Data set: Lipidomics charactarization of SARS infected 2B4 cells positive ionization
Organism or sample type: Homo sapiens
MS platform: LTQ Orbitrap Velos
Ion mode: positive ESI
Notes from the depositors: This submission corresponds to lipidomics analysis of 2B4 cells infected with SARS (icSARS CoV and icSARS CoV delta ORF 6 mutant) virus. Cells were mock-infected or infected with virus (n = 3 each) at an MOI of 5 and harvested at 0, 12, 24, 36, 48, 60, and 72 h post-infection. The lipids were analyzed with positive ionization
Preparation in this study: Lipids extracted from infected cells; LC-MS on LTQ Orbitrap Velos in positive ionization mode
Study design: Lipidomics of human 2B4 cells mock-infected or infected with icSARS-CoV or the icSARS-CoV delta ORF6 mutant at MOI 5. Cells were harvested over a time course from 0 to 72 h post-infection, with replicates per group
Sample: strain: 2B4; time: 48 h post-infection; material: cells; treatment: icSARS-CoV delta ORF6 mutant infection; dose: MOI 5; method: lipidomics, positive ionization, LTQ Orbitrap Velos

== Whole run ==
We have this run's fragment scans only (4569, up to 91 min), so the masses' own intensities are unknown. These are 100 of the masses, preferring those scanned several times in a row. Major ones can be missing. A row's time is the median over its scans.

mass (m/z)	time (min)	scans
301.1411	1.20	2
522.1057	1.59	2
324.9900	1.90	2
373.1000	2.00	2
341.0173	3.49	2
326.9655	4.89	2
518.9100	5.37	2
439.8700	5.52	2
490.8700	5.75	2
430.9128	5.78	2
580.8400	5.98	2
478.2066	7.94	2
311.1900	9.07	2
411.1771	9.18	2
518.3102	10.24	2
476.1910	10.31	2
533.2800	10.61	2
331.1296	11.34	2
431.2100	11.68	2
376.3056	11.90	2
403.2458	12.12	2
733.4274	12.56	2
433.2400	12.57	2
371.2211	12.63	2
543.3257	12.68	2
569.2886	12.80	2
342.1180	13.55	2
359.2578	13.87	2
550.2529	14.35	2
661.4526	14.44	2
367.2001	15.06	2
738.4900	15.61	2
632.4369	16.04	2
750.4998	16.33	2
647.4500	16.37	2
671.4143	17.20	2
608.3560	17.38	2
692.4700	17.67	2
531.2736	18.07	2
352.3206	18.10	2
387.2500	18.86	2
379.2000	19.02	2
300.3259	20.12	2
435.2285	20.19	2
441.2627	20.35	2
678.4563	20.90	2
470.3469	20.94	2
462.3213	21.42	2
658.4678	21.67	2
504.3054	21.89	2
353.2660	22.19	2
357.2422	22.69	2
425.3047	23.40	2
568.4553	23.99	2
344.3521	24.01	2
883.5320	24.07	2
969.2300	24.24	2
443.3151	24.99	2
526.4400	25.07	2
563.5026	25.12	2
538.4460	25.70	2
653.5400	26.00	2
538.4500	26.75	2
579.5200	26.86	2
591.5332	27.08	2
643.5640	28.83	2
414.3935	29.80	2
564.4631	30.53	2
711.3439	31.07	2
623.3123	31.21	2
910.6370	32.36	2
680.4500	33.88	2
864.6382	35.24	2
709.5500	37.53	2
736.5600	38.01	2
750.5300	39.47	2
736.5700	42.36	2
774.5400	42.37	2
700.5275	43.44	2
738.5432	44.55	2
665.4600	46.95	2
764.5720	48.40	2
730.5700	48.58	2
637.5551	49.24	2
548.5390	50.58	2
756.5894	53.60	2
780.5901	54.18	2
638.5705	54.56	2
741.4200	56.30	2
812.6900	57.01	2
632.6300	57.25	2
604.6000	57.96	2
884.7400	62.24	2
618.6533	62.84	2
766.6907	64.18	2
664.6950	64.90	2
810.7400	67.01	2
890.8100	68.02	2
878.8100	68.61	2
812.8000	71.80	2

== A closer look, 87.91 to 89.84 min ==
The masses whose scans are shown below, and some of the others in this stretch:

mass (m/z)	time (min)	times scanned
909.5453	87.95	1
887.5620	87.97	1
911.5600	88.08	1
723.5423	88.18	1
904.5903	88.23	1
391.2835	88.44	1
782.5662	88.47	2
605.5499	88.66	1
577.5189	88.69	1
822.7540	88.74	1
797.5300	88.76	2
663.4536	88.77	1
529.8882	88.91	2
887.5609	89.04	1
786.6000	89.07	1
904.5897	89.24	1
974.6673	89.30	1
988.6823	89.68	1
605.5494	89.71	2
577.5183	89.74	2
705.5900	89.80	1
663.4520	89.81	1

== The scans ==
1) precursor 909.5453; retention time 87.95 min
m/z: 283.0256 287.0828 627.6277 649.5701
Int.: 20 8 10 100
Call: Tentatively the lipid PI 38:4 (C47H83O13P, [M+Na]+). A better scan would help confirm this.

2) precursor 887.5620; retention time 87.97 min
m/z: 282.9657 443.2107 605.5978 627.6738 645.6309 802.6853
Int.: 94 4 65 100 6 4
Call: Best ion formula, uncertain: C47H84O13P+. A better scan would help confirm this.

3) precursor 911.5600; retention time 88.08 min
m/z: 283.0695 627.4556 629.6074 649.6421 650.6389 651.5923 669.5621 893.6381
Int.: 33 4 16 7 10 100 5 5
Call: Likely the lipid PI 38:3 (C47H85O13P, [M+Na]+). A better scan would help confirm this.
Assigned peaks: m/z 669.5621 C38H78NaO7+; m/z 629.6074 C39H81O5+; m/z 283.0695 C11H17NaO5P+

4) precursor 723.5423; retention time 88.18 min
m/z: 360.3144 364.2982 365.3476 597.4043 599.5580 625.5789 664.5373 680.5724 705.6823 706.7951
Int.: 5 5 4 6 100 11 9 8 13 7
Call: Tentative formulas, best first: C39H81O7P2+, score 0.15; C41H76N2O6P+, score 0.13.

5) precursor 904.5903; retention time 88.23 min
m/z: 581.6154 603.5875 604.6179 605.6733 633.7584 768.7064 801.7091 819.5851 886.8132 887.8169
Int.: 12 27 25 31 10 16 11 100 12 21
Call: Best ion formula, uncertain: C47H87NO13P+. Class: Glycerophospholipids.
Assigned peaks: m/z 603.5875 C44H75+

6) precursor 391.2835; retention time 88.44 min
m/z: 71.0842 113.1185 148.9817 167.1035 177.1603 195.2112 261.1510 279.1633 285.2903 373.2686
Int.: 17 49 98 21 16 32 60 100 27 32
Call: Likely formula C24H38O4 ([M+H]+, ion C24H39O4+). Some main peaks are unassigned, so the spectrum may be mixed.

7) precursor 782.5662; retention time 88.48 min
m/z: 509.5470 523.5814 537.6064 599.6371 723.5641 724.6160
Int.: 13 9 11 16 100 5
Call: Best ion formula, uncertain: C42H82NNaO8P+. A better scan would help confirm this.

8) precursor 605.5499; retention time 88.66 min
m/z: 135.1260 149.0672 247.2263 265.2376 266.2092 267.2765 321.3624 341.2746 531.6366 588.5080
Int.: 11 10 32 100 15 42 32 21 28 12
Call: Best ion formula, uncertain: C39H73O4+. Some main peaks are unassigned, so the spectrum may be mixed.

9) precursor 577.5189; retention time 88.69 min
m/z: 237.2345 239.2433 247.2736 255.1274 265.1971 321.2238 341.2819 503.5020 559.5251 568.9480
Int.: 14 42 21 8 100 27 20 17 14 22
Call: Ion formula C37H69O4+; adduct and structure open. A better scan would help confirm this.

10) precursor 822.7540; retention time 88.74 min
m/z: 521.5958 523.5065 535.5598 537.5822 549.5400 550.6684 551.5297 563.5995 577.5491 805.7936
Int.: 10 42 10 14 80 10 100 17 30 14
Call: Best ion formula, uncertain: C51H100NO6+.
Assigned peaks: m/z 523.5065 C34H67O3+

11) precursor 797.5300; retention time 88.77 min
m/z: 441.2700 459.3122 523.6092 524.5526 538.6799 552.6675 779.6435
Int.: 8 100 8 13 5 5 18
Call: Best ion formula, uncertain: C42H79NaO10P+. A better scan would help confirm this.

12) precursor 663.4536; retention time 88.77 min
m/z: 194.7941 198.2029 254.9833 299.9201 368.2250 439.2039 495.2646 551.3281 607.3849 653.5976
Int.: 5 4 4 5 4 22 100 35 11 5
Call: [M+H]+ of C42H63O4P; probably Tris(2,4-di-tert-butylphenyl)phosphate, CC(C)(C)c1ccc(OP(=O)(Oc2ccc(C(C)(C)C)cc2C(C)(C)C)Oc2ccc(C(C)(C)C)cc2C(C)(C)C)c(C(C)(C)C)c1 or a near isomer.
Assigned peaks: m/z 551.3281 C34H48O4P+ (C8H16 lost); m/z 495.2646 C30H40O4P+ (C12H24 lost); m/z 439.2039 C26H32O4P+
Possible structures for C42H63O4P [M+H]+ (probability): Tris(2,4-di-tert-butylphenyl)phosphate, CC(C)(C)c1ccc(OP(=O)(Oc2ccc(C(C)(C)C)cc2C(C)(C)C)Oc2ccc(C(C)(C)C)cc2C(C)(C)C)c(C(C)(C)C)c1 (42%); tris(3,5-ditert-butylphenyl) phosphate, CC(C)(C)c1cc(OP(=O)(Oc2cc(C(C)(C)C)cc(C(C)(C)C)c2)Oc2cc(C(C)(C)C)cc(C(C)(C)C)c2)cc(C(C)(C)C)c1 (4%); not listed (54%)

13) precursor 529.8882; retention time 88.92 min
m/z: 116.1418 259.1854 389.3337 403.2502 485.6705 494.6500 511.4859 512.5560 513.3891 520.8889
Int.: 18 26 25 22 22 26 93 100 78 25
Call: Likely inorganic or metal-containing ion. A better scan would help confirm this.

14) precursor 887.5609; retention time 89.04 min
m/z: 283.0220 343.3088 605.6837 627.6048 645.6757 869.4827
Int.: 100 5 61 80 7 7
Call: Tentatively the lipid PI 36:1 (C45H85O13P, [M+Na]+). A better scan would help confirm this.

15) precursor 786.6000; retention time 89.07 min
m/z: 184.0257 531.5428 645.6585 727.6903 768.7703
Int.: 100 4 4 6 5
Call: Best ion formula, uncertain: C44H85NO8P+.

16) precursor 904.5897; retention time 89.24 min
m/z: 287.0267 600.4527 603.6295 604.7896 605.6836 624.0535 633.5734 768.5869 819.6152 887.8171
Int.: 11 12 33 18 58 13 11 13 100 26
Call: Best ion formula, uncertain: C47H87NO13P+.

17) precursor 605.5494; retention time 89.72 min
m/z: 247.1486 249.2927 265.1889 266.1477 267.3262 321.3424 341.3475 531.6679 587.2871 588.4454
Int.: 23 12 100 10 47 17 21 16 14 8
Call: Ion formula C39H73O4+; adduct and structure open. A better scan would help confirm this. Some main peaks are unassigned, so the spectrum may be mixed.

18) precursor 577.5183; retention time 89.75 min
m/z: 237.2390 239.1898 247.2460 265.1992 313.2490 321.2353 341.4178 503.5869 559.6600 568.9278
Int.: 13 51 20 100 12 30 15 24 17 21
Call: Ion formula C37H69O4+; adduct and structure open. A better scan would help confirm this. Some main peaks are unassigned, so the spectrum may be mixed.

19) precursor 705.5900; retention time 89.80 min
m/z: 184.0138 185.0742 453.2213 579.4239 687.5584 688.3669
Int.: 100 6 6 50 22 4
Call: Best ion formula, uncertain: C39H82N2O6P+.

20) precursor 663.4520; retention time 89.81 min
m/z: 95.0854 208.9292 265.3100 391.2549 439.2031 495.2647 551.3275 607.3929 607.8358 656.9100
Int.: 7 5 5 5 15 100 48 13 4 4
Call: [M+H]+ of C42H63O4P; probably Tris(2,4-di-tert-butylphenyl)phosphate, CC(C)(C)c1ccc(OP(=O)(Oc2ccc(C(C)(C)C)cc2C(C)(C)C)Oc2ccc(C(C)(C)C)cc2C(C)(C)C)c(C(C)(C)C)c1 or a near isomer. Class: Organic phosphoric acids and derivatives.
Assigned peaks: m/z 607.3929 C38H56O4P+ (C4H8 lost); m/z 551.3275 C34H48O4P+ (C8H16 lost); m/z 495.2647 C30H40O4P+ (C12H24 lost); m/z 439.2031 C26H32O4P+; m/z 95.0854 C7H11+
Possible structures for C42H63O4P [M+H]+ (probability): Tris(2,4-di-tert-butylphenyl)phosphate, CC(C)(C)c1ccc(OP(=O)(Oc2ccc(C(C)(C)C)cc2C(C)(C)C)Oc2ccc(C(C)(C)C)cc2C(C)(C)C)c(C(C)(C)C)c1 (42%); tris(3,5-ditert-butylphenyl) phosphate, CC(C)(C)c1cc(OP(=O)(Oc2cc(C(C)(C)C)cc(C(C)(C)C)c2)Oc2cc(C(C)(C)C)cc(C(C)(C)C)c2)cc(C(C)(C)C)c1 (4%); not listed (54%)

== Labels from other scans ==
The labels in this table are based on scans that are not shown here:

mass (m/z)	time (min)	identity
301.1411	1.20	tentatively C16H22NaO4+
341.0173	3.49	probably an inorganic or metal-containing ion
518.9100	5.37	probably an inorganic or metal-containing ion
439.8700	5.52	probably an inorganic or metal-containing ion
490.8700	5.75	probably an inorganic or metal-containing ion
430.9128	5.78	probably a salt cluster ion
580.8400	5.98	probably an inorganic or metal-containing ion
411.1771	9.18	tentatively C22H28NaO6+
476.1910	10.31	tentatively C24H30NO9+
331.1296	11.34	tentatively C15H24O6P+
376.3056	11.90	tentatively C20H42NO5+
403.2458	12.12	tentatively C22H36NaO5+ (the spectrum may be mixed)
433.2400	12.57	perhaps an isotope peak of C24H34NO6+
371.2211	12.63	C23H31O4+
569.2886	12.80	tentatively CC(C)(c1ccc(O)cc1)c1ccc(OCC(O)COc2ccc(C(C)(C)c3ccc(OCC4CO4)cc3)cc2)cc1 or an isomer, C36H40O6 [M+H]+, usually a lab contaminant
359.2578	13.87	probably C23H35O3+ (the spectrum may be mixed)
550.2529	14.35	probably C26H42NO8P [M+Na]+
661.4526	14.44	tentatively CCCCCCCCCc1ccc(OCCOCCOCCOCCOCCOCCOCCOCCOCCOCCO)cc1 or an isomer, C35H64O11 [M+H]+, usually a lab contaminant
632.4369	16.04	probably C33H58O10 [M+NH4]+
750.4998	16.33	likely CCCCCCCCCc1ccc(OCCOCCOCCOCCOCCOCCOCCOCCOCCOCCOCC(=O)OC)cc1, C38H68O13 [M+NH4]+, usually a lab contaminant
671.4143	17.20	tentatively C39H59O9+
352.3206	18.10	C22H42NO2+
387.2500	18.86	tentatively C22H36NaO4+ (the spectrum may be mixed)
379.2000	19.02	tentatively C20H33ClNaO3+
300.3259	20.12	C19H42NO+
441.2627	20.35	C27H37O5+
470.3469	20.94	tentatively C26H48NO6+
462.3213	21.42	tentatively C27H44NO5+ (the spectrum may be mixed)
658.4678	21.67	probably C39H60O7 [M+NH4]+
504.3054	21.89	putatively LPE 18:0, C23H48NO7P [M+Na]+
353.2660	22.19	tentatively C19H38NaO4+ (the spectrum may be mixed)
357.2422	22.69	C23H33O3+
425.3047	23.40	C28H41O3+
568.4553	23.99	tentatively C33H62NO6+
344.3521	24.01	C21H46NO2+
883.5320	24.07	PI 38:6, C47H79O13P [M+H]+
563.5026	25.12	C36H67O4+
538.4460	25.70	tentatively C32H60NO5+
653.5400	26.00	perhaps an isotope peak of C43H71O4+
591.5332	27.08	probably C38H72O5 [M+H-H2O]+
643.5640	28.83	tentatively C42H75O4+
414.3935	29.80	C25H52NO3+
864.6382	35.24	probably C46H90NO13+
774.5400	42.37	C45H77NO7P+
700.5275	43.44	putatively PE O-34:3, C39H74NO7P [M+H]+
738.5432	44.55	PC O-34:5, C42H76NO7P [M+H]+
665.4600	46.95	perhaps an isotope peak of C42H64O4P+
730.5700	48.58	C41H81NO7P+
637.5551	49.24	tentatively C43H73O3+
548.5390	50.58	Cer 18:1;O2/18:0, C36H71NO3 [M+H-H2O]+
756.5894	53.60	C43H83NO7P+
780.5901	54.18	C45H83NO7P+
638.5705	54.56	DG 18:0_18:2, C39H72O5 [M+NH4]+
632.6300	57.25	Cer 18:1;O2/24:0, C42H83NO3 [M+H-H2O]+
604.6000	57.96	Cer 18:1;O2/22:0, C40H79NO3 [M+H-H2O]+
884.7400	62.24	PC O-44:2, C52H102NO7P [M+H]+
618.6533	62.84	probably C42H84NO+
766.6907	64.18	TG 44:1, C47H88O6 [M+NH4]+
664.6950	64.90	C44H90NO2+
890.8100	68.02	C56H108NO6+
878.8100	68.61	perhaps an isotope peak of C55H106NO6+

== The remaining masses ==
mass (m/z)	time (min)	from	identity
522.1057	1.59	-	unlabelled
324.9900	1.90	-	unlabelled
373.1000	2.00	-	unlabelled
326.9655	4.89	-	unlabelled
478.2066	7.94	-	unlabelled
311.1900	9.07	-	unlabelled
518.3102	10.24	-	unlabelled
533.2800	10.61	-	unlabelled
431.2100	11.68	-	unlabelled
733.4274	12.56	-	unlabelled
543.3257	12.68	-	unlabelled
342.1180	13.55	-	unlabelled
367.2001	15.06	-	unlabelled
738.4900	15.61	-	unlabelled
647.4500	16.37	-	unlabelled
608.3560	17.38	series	probably an ethoxylated polymer, one of a series with steps of C2H4O
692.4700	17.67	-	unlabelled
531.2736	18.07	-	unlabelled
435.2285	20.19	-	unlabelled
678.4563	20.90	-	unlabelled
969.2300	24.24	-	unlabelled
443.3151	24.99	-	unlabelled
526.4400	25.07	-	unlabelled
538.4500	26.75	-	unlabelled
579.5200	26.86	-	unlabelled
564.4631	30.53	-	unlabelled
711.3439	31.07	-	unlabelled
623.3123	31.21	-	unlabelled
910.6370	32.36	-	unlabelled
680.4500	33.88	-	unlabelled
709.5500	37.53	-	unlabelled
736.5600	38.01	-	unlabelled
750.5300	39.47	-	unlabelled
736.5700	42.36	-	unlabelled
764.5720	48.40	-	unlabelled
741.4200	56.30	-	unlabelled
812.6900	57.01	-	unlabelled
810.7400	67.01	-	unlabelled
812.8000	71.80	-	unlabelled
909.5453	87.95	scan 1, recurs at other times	tentatively PI 38:4, C47H83O13P [M+Na]+ (perhaps background, or a peak's tail)
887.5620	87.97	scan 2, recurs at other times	tentatively C47H84O13P+ (perhaps background, or a peak's tail)
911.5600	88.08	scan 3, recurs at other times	likely PI 38:3, C47H85O13P [M+Na]+ (perhaps background, or a peak's tail)
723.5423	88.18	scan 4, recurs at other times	unlabelled (perhaps background, or a peak's tail)
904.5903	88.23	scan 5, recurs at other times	tentatively C47H87NO13P+ (perhaps background, or a peak's tail)
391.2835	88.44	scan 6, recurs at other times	probably C24H38O4 [M+H]+ (the spectrum may be mixed) (perhaps background, or a peak's tail)
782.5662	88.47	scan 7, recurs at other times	tentatively C42H82NNaO8P+ (perhaps background, or a peak's tail)
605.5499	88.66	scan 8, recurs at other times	tentatively C39H73O4+ (the spectrum may be mixed) (perhaps background, or a peak's tail)
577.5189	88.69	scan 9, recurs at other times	probably C37H69O4+ (perhaps background, or a peak's tail)
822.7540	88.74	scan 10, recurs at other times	tentatively C51H100NO6+ (perhaps background, or a peak's tail)
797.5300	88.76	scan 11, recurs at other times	tentatively C42H79NaO10P+ (perhaps background, or a peak's tail)
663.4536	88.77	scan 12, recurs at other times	likely Tris(2,4-di-tert-butylphenyl)phosphate or an isomer, C42H63O4P [M+H]+, usually a lab contaminant (perhaps background, or a peak's tail)
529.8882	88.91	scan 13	probably an inorganic or metal-containing ion
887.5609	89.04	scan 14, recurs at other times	tentatively PI 36:1, C45H85O13P [M+Na]+ (perhaps background, or a peak's tail)
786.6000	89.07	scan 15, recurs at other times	tentatively C44H85NO8P+ (perhaps background, or a peak's tail)
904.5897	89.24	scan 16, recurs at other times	tentatively C47H87NO13P+ (perhaps background, or a peak's tail)
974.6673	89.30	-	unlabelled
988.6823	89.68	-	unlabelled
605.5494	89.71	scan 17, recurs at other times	probably C39H73O4+ (the spectrum may be mixed) (perhaps background, or a peak's tail)
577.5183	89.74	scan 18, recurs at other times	probably C37H69O4+ (the spectrum may be mixed) (perhaps background, or a peak's tail)
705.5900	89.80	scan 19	tentatively C39H82N2O6P+
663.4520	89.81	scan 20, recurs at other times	likely Tris(2,4-di-tert-butylphenyl)phosphate or an isomer, C42H63O4P [M+H]+, usually a lab contaminant (perhaps background, or a peak's tail)